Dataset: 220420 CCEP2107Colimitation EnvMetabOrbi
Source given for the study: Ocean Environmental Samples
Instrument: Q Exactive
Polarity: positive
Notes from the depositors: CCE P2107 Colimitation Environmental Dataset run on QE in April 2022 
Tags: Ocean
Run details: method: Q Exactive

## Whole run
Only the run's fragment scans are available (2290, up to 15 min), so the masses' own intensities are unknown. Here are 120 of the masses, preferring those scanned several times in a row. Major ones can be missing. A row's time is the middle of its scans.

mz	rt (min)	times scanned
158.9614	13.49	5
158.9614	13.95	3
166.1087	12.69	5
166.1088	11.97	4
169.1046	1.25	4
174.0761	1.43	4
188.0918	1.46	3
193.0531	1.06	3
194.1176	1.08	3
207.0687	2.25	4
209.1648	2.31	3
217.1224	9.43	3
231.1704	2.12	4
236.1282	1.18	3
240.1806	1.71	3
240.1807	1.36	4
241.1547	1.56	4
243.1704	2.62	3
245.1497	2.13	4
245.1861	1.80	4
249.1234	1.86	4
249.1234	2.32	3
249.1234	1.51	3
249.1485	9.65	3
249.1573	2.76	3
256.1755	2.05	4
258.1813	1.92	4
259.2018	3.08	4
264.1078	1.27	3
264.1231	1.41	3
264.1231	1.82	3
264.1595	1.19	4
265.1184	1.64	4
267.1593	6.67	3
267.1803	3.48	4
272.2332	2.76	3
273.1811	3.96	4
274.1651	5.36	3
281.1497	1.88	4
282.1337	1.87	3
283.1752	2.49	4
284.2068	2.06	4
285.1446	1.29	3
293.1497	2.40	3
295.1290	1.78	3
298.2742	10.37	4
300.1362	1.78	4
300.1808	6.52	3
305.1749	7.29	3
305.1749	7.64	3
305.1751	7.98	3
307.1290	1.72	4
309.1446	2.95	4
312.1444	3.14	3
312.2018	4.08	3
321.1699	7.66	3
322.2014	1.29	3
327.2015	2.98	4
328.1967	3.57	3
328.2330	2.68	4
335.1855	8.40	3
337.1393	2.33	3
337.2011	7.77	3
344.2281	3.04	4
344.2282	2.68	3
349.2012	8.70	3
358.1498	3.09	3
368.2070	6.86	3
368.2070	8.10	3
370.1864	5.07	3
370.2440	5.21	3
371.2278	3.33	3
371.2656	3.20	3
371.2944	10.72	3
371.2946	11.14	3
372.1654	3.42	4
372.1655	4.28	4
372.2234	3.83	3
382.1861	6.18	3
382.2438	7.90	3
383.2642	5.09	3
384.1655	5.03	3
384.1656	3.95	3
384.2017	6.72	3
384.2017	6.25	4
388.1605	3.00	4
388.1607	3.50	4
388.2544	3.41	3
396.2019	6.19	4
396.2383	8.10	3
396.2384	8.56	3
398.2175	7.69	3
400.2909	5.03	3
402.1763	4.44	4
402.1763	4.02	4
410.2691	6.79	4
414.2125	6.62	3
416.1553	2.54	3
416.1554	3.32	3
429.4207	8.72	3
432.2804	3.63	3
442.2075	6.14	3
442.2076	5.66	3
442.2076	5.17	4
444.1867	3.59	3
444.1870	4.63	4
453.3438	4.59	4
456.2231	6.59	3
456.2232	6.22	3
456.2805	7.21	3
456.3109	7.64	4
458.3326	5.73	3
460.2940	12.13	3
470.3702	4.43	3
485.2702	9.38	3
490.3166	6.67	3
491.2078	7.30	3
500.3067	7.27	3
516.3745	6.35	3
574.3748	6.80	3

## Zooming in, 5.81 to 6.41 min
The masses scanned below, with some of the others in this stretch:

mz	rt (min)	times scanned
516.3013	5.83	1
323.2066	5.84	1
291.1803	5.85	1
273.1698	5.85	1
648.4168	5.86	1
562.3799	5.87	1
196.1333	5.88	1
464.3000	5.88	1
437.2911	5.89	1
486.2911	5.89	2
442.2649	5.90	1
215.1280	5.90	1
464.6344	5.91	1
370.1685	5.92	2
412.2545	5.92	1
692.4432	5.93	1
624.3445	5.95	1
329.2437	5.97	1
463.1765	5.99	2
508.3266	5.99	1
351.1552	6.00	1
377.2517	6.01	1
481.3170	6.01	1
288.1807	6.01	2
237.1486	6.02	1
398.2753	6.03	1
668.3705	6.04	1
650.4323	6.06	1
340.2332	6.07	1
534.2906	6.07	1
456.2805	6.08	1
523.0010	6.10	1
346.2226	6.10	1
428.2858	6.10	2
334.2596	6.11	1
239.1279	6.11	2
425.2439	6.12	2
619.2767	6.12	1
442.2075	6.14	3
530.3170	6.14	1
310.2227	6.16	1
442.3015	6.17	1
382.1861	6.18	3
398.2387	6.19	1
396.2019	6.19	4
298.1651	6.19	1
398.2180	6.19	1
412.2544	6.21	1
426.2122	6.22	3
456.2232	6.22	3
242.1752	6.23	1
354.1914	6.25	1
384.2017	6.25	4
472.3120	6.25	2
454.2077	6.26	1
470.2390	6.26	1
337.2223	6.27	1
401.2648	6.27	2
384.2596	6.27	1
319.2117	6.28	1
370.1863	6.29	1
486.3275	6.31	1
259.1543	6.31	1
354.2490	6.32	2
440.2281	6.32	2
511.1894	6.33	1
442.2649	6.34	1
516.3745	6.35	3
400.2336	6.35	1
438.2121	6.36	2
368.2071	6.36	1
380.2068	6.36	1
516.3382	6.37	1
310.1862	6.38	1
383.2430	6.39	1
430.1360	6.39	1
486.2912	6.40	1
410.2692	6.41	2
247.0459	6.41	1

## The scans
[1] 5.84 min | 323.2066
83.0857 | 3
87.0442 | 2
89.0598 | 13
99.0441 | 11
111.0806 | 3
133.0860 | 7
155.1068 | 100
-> Likely formula C15H30O7 ([M+H]+, ion C15H31O7+). (p = 0.96).
Fragment ions:
  m/z 89.0598 C4H9O2+
  m/z 99.0441 C5H7O2+
  m/z 133.0860 C6H13O3+
  m/z 155.1068 C9H15O2+

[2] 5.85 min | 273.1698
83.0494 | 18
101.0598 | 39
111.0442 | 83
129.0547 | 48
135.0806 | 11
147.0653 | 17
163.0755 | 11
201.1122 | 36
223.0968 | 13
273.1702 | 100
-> Composition C14H25O5+; not identified further. (p = 0.98).
Fragment ions:
  m/z 83.0494 C5H7O+
  m/z 101.0598 C5H9O2+
  m/z 111.0442 C6H7O2+
  m/z 129.0547 C6H9O3+
  m/z 135.0806 C9H11O+
  m/z 147.0653 C6H11O4+
  m/z 201.1122 C10H17O4+ loss of C4H8O
  m/z 273.1702 C14H25O5+ (precursor)

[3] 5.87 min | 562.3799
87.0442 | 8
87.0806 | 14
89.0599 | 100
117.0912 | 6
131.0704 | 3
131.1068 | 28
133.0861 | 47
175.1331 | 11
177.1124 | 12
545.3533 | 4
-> Likely formula C25H52O12 ([M+NH4]+, ion C25H56NO12+). (p = 0.99).
Fragment ions:
  m/z 87.0442 C4H7O2+
  m/z 87.0806 C5H11O+
  m/z 89.0599 C4H9O2+
  m/z 117.0912 C6H13O2+
  m/z 131.1068 C7H15O2+
  m/z 133.0861 C6H13O3+
  m/z 175.1331 C9H19O3+
  m/z 177.1124 C8H17O4+
  m/z 545.3533 C25H53O12+ loss of NH3
Structure candidates for C25H52O12 [M+NH4]+, most likely first:
  CCCOCCOCCOCCOCCOCCOCCOCCOCCOCCOCCOCCO, p=43%
  CC(C)OCCOCCOCCOCCOCCOCCOCCOCCOCCOCCOCCO, p=24%
  other, p=33%

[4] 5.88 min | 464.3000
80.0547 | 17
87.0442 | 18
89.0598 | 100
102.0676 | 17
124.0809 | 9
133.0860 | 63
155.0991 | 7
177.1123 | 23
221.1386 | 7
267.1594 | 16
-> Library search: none. Ranked ion formulas (unconfirmed): C26H42NO6+ 0.11. By mass alone: 133.0860 C6H13O3+, 89.0598 C4H9O2+, 87.0442 C4H7O2+.

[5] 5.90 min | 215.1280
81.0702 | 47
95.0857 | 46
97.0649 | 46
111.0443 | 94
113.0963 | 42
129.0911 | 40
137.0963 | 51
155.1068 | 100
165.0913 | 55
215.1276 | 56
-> Composition C11H19O4+; not identified further. (p = 0.98).
Fragment ions:
  m/z 81.0702 C6H9+
  m/z 95.0857 C7H11+
  m/z 97.0649 C6H9O+
  m/z 111.0443 C6H7O2+
  m/z 113.0963 C7H13O+
  m/z 129.0911 C7H13O2+ loss of C4H6O2
  m/z 137.0963 C9H13O+ loss of C2H6O3
  m/z 155.1068 C9H15O2+ loss of C2H4O2
  m/z 165.0913 C10H13O2+
  m/z 215.1276 C11H19O4+ (precursor)

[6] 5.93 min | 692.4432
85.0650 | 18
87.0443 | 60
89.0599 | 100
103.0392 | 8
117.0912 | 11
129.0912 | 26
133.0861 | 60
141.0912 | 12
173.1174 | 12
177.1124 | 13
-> Likely formula C31H62O15 ([M+NH4]+, ion C31H66NO15+). (p = 0.95).
Fragment ions:
  m/z 85.0650 C5H9O+
  m/z 87.0443 C4H7O2+
  m/z 89.0599 C4H9O2+
  m/z 103.0392 C4H7O3+
  m/z 117.0912 C6H13O2+
  m/z 129.0912 C7H13O2+
  m/z 133.0861 C6H13O3+
  m/z 141.0912 C8H13O2+
  m/z 173.1174 C9H17O3+
  m/z 177.1124 C8H17O4+
Structure candidates for C31H62O15 [M+NH4]+, most likely first:
  C=CCOCCOCCOCCOCCOCCOCCOCCOCCOCCOCCOCCOCCOCCOCCO, p=26%
  CC(C)(C)OC(=O)CCOCCOCCOCCOCCOCCOCCOCCOCCOCCOCCOCCOCCO, p=20%
  COC(=O)CCOCCOCCOCCOCCOCCOCCOCCOCCOCCOCCOCCOCCOC(C)C, p=5%
  other, p=49%

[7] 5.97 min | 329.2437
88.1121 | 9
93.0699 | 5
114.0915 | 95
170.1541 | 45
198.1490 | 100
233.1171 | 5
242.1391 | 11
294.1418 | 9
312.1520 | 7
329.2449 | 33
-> Likely formula C17H32N2O4 ([M+H]+, ion C17H33N2O4+). (p = 0.95).
Fragment ions:
  m/z 88.1121 C5H14N+
  m/z 93.0699 C7H9+
  m/z 114.0915 C6H12NO+
  m/z 170.1541 C10H20NO+
  m/z 198.1490 C11H20NO2+
  m/z 242.1391 C12H20NO4+ loss of C5H13N
  m/z 329.2449 C17H33N2O4+ (precursor)
Structure candidates for C17H32N2O4 [M+H]+, most likely first:
  CCCCCNC(=O)CCCCC(=O)NCCCCCC(=O)O (in silico), p=21%
  other, p=79%

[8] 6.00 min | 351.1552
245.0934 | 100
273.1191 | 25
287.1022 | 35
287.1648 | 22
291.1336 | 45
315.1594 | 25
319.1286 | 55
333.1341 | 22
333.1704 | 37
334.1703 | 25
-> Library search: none. No confident formula. Mass differences fit CH4O to 319.1286, C2H4O2 to 291.1336.

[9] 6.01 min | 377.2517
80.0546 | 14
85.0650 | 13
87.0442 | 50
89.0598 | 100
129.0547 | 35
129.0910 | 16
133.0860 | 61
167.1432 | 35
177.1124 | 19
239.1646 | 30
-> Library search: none. No confident formula. By mass alone: 167.1432 C11H19O+, 133.0860 C6H13O3+, 129.0910 C7H13O2+, 129.0547 C6H9O3+, 89.0598 C4H9O2+, 87.0442 C4H7O2+, 85.0650 C5H9O+.

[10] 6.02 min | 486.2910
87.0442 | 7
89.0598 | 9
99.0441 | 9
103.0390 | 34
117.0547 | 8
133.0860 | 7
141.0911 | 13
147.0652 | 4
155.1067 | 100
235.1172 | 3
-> Likely formula C21H40O11 ([M+NH4]+, ion C21H44NO11+). (p = 0.95).
Fragment ions:
  m/z 87.0442 C4H7O2+
  m/z 89.0598 C4H9O2+
  m/z 99.0441 C5H7O2+
  m/z 103.0390 C4H7O3+
  m/z 117.0547 C5H9O3+
  m/z 133.0860 C6H13O3+
  m/z 141.0911 C8H13O2+
  m/z 155.1067 C9H15O2+

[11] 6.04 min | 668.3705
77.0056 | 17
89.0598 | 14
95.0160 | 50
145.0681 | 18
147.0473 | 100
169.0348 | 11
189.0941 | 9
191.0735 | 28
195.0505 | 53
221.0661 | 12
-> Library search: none. No confident formula. By mass alone: 89.0598 C4H9O2+.

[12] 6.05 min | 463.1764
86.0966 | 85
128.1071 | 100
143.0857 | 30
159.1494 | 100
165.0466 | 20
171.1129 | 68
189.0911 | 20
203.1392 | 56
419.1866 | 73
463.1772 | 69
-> Best ion formula, uncertain: C21H33Cl2N2O5+. (p = 0.72).
Fragment ions:
  m/z 86.0966 C5H12N+
  m/z 128.1071 C7H14NO+
  m/z 143.0857 C11H11+
  m/z 159.1494 C8H19N2O+
  m/z 165.0466 C10H10Cl+
  m/z 171.1129 C8H15N2O2+
  m/z 189.0911 C12H13O2+
  m/z 203.1392 C9H19N2O3+
  m/z 419.1866 C20H33Cl2N2O3+ loss of CO2
  m/z 463.1772 C21H33Cl2N2O5+ (precursor)

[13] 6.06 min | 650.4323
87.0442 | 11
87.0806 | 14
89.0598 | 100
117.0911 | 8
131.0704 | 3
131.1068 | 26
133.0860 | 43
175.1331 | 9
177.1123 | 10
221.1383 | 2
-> Likely formula C29H60O14 ([M+NH4]+, ion C29H64NO14+). (p = 0.73).
Fragment ions:
  m/z 87.0442 C4H7O2+
  m/z 87.0806 C5H11O+
  m/z 89.0598 C4H9O2+
  m/z 117.0911 C6H13O2+
  m/z 131.1068 C7H15O2+
  m/z 133.0860 C6H13O3+
  m/z 175.1331 C9H19O3+
  m/z 177.1123 C8H17O4+
Structure candidates for C29H60O14 [M+NH4]+, most likely first:
  CCCOCCOCCOCCOCCOCCOCCOCCOCCOCCOCCOCCOCCOCCO (in silico), p=9%
  CC(C)OCCOCCOCCOCCOCCOCCOCCOCCOCCOCCOCCOCCOCCO (in silico), p=6%
  other, p=85%

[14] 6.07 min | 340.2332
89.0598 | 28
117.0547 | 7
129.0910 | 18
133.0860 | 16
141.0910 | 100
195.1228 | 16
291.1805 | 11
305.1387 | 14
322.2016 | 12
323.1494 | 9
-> Likely formula C15H30O7 ([M+NH4]+, ion C15H34NO7+). (p = 0.98).
Fragment ions:
  m/z 89.0598 C4H9O2+
  m/z 117.0547 C5H9O3+
  m/z 129.0910 C7H13O2+
  m/z 133.0860 C6H13O3+
  m/z 141.0910 C8H13O2+
  m/z 195.1228 C8H19O5+
  m/z 291.1805 C14H27O6+

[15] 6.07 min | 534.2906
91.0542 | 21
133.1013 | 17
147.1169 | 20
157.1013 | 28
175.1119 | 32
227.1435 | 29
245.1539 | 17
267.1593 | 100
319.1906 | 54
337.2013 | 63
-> Likely formula C25H40O11 ([M+NH4]+, ion C25H44NO11+). (p = 0.99).
Fragment ions:
  m/z 91.0542 C7H7+
  m/z 133.1013 C10H13+
  m/z 147.1169 C11H15+
  m/z 157.1013 C12H13+
  m/z 175.1119 C12H15O+
  m/z 227.1435 C16H19O+
  m/z 245.1539 C16H21O2+
  m/z 267.1593 C15H23O4+
  m/z 337.2013 C19H29O5+

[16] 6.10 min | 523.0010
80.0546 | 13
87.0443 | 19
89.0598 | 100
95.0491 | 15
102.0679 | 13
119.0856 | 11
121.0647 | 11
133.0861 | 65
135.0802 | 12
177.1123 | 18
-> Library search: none. No confident formula. By mass alone: 135.0802 C9H11O+, 133.0861 C6H13O3+, 121.0647 C8H9O+, 119.0856 C9H11+, 95.0491 C6H7O+, 89.0598 C4H9O2+, 87.0443 C4H7O2+.

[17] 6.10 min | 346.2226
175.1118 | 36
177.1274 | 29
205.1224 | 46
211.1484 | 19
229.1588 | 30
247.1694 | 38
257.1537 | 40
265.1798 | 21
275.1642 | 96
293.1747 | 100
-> Likely formula C17H28O6 ([M+NH4]+, ion C17H32NO6+). (p = 0.90).
Fragment ions:
  m/z 175.1118 C12H15O+
  m/z 177.1274 C12H17O+
  m/z 211.1484 C16H19+
  m/z 229.1588 C16H21O+
  m/z 247.1694 C16H23O2+
  m/z 257.1537 C17H21O2+
  m/z 265.1798 C16H25O3+
  m/z 275.1642 C17H23O3+
  m/z 293.1747 C17H25O4+ loss of 2 H2O + NH3

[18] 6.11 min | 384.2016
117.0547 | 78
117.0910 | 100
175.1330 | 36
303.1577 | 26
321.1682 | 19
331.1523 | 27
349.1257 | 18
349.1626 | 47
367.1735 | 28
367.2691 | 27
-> Composition C19H30NO7+; not identified further. This scan alone may not settle the call.

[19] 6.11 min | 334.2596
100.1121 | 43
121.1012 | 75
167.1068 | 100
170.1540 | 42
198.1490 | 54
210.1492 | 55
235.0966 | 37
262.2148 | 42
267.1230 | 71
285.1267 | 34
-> Best ion formula, uncertain: C17H36NO5+. The call may need more than this one scan. (p = 0.74).
Fragment ions:
  m/z 121.1012 C9H13+
  m/z 167.1068 C10H15O2+
  m/z 170.1540 C10H20NO+

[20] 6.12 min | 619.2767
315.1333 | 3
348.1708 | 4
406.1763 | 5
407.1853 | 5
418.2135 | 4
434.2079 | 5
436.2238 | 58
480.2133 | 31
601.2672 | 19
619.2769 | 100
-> Likely formula C33H38N4O8 ([M+H]+, ion C33H39N4O8+). (p = 0.92). Likely class: Tetrapyrroles and derivatives.
Fragment ions:
  m/z 315.1333 C17H19N2O4+
  m/z 348.1708 C21H22N3O2+
  m/z 406.1763 C23H24N3O4+
  m/z 407.1853 C25H27O5+
  m/z 418.2135 C25H28N3O3+
  m/z 434.2079 C25H28N3O4+
  m/z 436.2238 C25H30N3O4+
  m/z 480.2133 C26H30N3O6+
  m/z 601.2672 C33H37N4O7+ loss of H2O
  m/z 619.2769 C33H39N4O8+ (precursor)

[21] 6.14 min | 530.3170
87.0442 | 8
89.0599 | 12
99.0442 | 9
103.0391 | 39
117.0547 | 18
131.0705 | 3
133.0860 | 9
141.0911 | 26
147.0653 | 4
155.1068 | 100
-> Likely formula C23H44O12 ([M+NH4]+, ion C23H48NO12+). (p = 0.79).
Fragment ions:
  m/z 87.0442 C4H7O2+
  m/z 89.0599 C4H9O2+
  m/z 99.0442 C5H7O2+
  m/z 103.0391 C4H7O3+
  m/z 117.0547 C5H9O3+
  m/z 133.0860 C6H13O3+
  m/z 141.0911 C8H13O2+
  m/z 155.1068 C9H15O2+

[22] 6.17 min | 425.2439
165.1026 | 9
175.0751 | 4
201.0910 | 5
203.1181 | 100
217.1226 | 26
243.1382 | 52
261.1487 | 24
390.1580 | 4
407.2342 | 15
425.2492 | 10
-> Composition C25H33N2O4+; not identified further. (p = 0.99).
Fragment ions:
  m/z 165.1026 C9H13N2O+
  m/z 201.0910 C13H13O2+
  m/z 203.1181 C12H15N2O+
  m/z 217.1226 C14H17O2+
  m/z 243.1382 C16H19O2+
  m/z 261.1487 C16H21O3+
  m/z 407.2342 C25H31N2O3+ loss of H2O

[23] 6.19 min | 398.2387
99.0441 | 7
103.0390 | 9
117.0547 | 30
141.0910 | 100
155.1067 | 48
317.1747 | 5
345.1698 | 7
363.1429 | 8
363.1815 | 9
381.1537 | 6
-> Likely formula C17H32O9 ([M+NH4]+, ion C17H36NO9+). (p = 0.96).
Fragment ions:
  m/z 99.0441 C5H7O2+
  m/z 103.0390 C4H7O3+
  m/z 117.0547 C5H9O3+
  m/z 141.0910 C8H13O2+
  m/z 155.1067 C9H15O2+

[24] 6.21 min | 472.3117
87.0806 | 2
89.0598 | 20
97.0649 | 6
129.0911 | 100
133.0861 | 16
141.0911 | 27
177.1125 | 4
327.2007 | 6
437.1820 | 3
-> Likely formula C21H42O10 ([M+NH4]+, ion C21H46NO10+). (p = 0.99).
Fragment ions:
  m/z 89.0598 C4H9O2+
  m/z 97.0649 C6H9O+
  m/z 129.0911 C7H13O2+
  m/z 133.0861 C6H13O3+
  m/z 141.0911 C8H13O2+
  m/z 327.2007 C14H31O8+

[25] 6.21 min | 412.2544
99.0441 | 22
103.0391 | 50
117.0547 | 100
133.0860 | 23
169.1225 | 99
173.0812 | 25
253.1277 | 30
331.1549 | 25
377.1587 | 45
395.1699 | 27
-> Likely formula C18H34O9 ([M+NH4]+, ion C18H38NO9+). (p = 0.97).
Fragment ions:
  m/z 99.0441 C5H7O2+
  m/z 103.0391 C4H7O3+
  m/z 117.0547 C5H9O3+
  m/z 133.0860 C6H13O3+
  m/z 169.1225 C10H17O2+
  m/z 173.0812 C8H13O4+
  m/z 253.1277 C10H21O7+

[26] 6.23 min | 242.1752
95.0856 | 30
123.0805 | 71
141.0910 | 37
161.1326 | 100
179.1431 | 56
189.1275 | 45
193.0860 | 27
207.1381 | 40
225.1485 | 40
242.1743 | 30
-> Composition C13H24NO3+; not identified further. (p = 0.99).
Fragment ions:
  m/z 95.0856 C7H11+
  m/z 123.0805 C8H11O+
  m/z 141.0910 C8H13O2+
  m/z 161.1326 C12H17+
  m/z 179.1431 C12H19O+ loss of CH5NO2
  m/z 189.1275 C13H17O+ loss of 2 H2O + NH3
  m/z 207.1381 C13H19O2+ loss of H2O + NH3
  m/z 225.1485 C13H21O3+ loss of NH3
  m/z 242.1743 C13H24NO3+ (precursor)

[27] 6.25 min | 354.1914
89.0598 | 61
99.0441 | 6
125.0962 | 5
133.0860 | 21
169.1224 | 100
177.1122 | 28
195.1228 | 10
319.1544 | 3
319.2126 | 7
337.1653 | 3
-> [M+NH4]+ of C18H24O6; a weak lead is Dihydrotetrodecamycin, CC1OC(=O)C2=C1OC1C(O)C3(O)CCCCC3C(C)(C2=O)C1C or something close to it. (p = 0.53).
Fragment ions:
  m/z 89.0598 C4H9O2+
  m/z 99.0441 C5H7O2+
  m/z 125.0962 C8H13O+
  m/z 133.0860 C6H13O3+
  m/z 169.1224 C10H17O2+
  m/z 177.1122 C8H17O4+
  m/z 195.1228 C8H19O5+

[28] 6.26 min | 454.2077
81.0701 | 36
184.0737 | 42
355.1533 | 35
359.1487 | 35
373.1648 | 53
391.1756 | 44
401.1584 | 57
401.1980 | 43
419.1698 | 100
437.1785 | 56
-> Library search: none. No confident formula. Mass differences fit H2O + NH3 to 419.1698. By mass alone: 81.0701 C6H9+.

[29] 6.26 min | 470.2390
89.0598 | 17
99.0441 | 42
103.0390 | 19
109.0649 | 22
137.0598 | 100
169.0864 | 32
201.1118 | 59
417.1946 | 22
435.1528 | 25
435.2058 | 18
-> Likely formula C23H32O9 ([M+NH4]+, ion C23H36NO9+). (p = 0.93).
Fragment ions:
  m/z 89.0598 C4H9O2+
  m/z 99.0441 C5H7O2+
  m/z 103.0390 C4H7O3+
  m/z 109.0649 C7H9O+
  m/z 137.0598 C8H9O2+
  m/z 169.0864 C9H13O3+
  m/z 201.1118 C10H17O4+

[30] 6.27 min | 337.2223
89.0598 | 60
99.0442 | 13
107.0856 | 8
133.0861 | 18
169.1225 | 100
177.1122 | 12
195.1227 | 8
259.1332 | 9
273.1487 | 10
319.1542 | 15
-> Likely formula C16H32O7 ([M+H]+, ion C16H33O7+). (p = 0.90).
Fragment ions:
  m/z 89.0598 C4H9O2+
  m/z 99.0442 C5H7O2+
  m/z 107.0856 C8H11+
  m/z 133.0861 C6H13O3+
  m/z 169.1225 C10H17O2+
  m/z 177.1122 C8H17O4+
  m/z 195.1227 C8H19O5+

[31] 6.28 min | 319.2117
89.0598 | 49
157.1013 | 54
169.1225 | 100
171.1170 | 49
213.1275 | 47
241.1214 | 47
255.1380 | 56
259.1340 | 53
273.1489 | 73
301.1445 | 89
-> Likely formula C16H30O6 ([M+H]+, ion C16H31O6+). (p = 0.90).
Fragment ions:
  m/z 89.0598 C4H9O2+
  m/z 157.1013 C12H13+
  m/z 169.1225 C10H17O2+
  m/z 171.1170 C13H15+

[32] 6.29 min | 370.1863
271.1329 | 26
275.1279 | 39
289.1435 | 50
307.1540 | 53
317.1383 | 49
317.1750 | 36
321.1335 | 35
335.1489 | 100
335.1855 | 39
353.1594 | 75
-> Likely formula C18H24O7 ([M+NH4]+, ion C18H28NO7+). (p = 0.98).
Fragment ions:
  m/z 271.1329 C17H19O3+
  m/z 275.1279 C16H19O4+
  m/z 289.1435 C17H21O4+
  m/z 307.1540 C17H23O5+ loss of CH5NO2
  m/z 317.1383 C18H21O5+ loss of 2 H2O + NH3
  m/z 321.1335 C17H21O6+
  m/z 335.1489 C18H23O6+ loss of H2O + NH3
  m/z 353.1594 C18H25O7+ loss of NH3

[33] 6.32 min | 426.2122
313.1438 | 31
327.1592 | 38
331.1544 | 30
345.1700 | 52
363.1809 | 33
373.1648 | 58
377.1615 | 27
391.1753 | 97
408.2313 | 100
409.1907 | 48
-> Likely formula C21H28O8 ([M+NH4]+, ion C21H32NO8+). (p = 0.97).
Fragment ions:
  m/z 313.1438 C19H21O4+
  m/z 327.1592 C20H23O4+
  m/z 331.1544 C19H23O5+
  m/z 345.1700 C20H25O5+
  m/z 363.1809 C20H27O6+ loss of CH5NO2
  m/z 373.1648 C21H25O6+ loss of 2 H2O + NH3
  m/z 391.1753 C21H27O7+ loss of H2O + NH3

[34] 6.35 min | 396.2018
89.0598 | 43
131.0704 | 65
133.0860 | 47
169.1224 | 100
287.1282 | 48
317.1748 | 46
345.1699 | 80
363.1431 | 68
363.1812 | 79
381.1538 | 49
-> Likely formula C20H26O7 ([M+NH4]+, ion C20H30NO7+). (p = 0.93).
Fragment ions:
  m/z 89.0598 C4H9O2+
  m/z 131.0704 C6H11O3+
  m/z 133.0860 C6H13O3+
  m/z 169.1224 C10H17O2+
  m/z 287.1282 C17H19O4+
  m/z 317.1748 C19H25O4+ loss of CH5NO3

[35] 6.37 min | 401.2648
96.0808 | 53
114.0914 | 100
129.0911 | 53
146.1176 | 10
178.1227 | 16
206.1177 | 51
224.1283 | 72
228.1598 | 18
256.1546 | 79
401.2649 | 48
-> Tentatively COC(=O)CCCCCNC(=O)CCCCC(=O)NCCCCCC(=O)OC (C20H36N2O6, [M+H]+). (p = 0.63). Likely class: Fatty Acyls.
Fragment ions:
  m/z 96.0808 C6H10N+
  m/z 114.0914 C6H12NO+
  m/z 129.0911 C7H13O2+
  m/z 146.1176 C7H16NO2+
  m/z 178.1227 C11H16NO+
  m/z 206.1177 C12H16NO2+
  m/z 224.1283 C12H18NO3+
  m/z 228.1598 C12H22NO3+
  m/z 256.1546 C13H22NO4+
  m/z 401.2649 C20H37N2O6+ (precursor)
Structure candidates for C20H36N2O6 [M+H]+, most likely first:
  COC(=O)CCCCCNC(=O)CCCCC(=O)NCCCCCC(=O)OC, p=63%
  other, p=37%

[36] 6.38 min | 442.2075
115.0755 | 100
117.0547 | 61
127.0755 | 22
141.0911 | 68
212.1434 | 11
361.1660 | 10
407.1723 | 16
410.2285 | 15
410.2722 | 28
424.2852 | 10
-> Likely formula C21H28O9 ([M+NH4]+, ion C21H32NO9+). (p = 0.88).
Fragment ions:
  m/z 115.0755 C6H11O2+
  m/z 117.0547 C5H9O3+
  m/z 127.0755 C7H11O2+
  m/z 141.0911 C8H13O2+
  m/z 212.1434 C15H18N+

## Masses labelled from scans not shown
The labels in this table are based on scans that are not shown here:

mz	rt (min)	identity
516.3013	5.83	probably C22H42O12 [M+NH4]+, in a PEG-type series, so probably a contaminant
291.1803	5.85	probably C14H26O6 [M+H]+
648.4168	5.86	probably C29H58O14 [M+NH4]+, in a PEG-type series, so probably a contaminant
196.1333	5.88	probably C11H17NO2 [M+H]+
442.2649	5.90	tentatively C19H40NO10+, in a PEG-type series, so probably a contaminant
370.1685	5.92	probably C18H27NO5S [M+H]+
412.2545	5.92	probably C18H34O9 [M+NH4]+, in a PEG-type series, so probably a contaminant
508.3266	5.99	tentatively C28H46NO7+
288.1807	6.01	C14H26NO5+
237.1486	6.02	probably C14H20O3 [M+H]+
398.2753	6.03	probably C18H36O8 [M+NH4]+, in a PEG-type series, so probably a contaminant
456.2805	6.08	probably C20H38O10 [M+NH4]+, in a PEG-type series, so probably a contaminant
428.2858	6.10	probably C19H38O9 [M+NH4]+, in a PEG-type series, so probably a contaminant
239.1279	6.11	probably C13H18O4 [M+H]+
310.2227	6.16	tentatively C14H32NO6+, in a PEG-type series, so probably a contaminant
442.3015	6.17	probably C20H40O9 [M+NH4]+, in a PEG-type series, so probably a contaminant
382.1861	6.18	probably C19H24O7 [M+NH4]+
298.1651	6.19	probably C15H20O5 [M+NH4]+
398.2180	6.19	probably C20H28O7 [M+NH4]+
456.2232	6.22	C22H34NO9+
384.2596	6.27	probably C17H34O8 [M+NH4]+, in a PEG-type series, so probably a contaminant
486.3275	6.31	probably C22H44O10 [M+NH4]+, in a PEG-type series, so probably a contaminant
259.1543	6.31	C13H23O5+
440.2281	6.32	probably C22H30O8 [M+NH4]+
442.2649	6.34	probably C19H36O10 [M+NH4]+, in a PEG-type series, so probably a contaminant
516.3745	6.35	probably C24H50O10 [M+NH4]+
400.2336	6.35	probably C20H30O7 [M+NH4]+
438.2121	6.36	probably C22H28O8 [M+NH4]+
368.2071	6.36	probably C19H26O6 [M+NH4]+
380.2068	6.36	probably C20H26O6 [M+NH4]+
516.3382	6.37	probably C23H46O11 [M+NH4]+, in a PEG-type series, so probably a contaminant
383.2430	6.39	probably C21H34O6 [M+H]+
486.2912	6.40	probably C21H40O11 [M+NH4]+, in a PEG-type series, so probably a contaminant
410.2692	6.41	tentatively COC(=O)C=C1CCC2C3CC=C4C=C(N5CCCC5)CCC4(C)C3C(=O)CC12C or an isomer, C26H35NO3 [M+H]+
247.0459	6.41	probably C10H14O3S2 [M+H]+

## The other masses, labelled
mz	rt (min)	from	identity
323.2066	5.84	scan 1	probably C15H30O7 [M+H]+
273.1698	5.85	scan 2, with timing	probably [M+H-H2O]+ of the molecule that gives 291.1803 (C14H26O6)
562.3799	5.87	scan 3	probably C25H52O12 [M+NH4]+, in a PEG-type series, so probably a contaminant
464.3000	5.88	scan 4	unassigned
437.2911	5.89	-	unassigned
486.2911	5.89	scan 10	probably C21H40O11 [M+NH4]+, in a PEG-type series, so probably a contaminant
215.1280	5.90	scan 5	C11H19O4+
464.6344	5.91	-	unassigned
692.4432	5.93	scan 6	probably C31H62O15 [M+NH4]+, in a PEG-type series, so probably a contaminant
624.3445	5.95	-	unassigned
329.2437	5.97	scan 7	probably C17H32N2O4 [M+H]+
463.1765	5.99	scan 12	tentatively C21H33Cl2N2O5+
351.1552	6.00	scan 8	unassigned
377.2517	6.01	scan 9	unassigned
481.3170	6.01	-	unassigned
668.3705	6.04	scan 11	unassigned
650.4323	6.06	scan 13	probably C29H60O14 [M+NH4]+
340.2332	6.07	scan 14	probably C15H30O7 [M+NH4]+, in a PEG-type series, so probably a contaminant
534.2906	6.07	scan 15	probably C25H40O11 [M+NH4]+
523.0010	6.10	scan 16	unassigned
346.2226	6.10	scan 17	probably C17H28O6 [M+NH4]+
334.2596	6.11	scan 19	tentatively C17H36NO5+
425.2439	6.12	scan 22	C25H33N2O4+
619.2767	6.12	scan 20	probably C33H38N4O8 [M+H]+
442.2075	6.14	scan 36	probably C21H28O9 [M+NH4]+
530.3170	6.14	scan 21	probably C23H44O12 [M+NH4]+, in a PEG-type series, so probably a contaminant
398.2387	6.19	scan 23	probably C17H32O9 [M+NH4]+, in a PEG-type series, so probably a contaminant
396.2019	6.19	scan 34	probably C20H26O7 [M+NH4]+
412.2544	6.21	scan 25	probably C18H34O9 [M+NH4]+, in a PEG-type series, so probably a contaminant
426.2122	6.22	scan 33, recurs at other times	probably C21H28O8 [M+NH4]+ (perhaps background, or a peak's tail)
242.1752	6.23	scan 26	C13H24NO3+
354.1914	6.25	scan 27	tentatively Dihydrotetrodecamycin or an isomer, C18H24O6 [M+NH4]+
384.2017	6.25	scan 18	probably C19H30NO7+
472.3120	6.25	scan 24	probably C21H42O10 [M+NH4]+, in a PEG-type series, so probably a contaminant
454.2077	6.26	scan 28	unassigned
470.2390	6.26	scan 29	probably C23H32O9 [M+NH4]+
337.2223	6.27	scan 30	probably C16H32O7 [M+H]+
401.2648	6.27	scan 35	tentatively COC(=O)CCCCCNC(=O)CCCCC(=O)NCCCCCC(=O)OC, C20H36N2O6 [M+H]+, usually a lab contaminant
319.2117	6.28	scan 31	probably C16H30O6 [M+H]+
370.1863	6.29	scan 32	probably C18H24O7 [M+NH4]+
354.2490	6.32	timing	probably [M+NH4]+ of the molecule that gives 337.2223 (C16H32O7)
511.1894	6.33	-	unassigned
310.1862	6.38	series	likely an ethoxylated polymer, one of a series with steps of C2H4O
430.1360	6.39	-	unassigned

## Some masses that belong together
- At 5.85 min, 2 masses probably come from one molecule, C14H26O6: 291.1803 [M+H]+ and 273.1698 [M+H-H2O]+.
- At 6.27 min, 2 masses probably come from one molecule, C16H32O7: 337.2223 [M+H]+ and 354.2490 [M+NH4]+.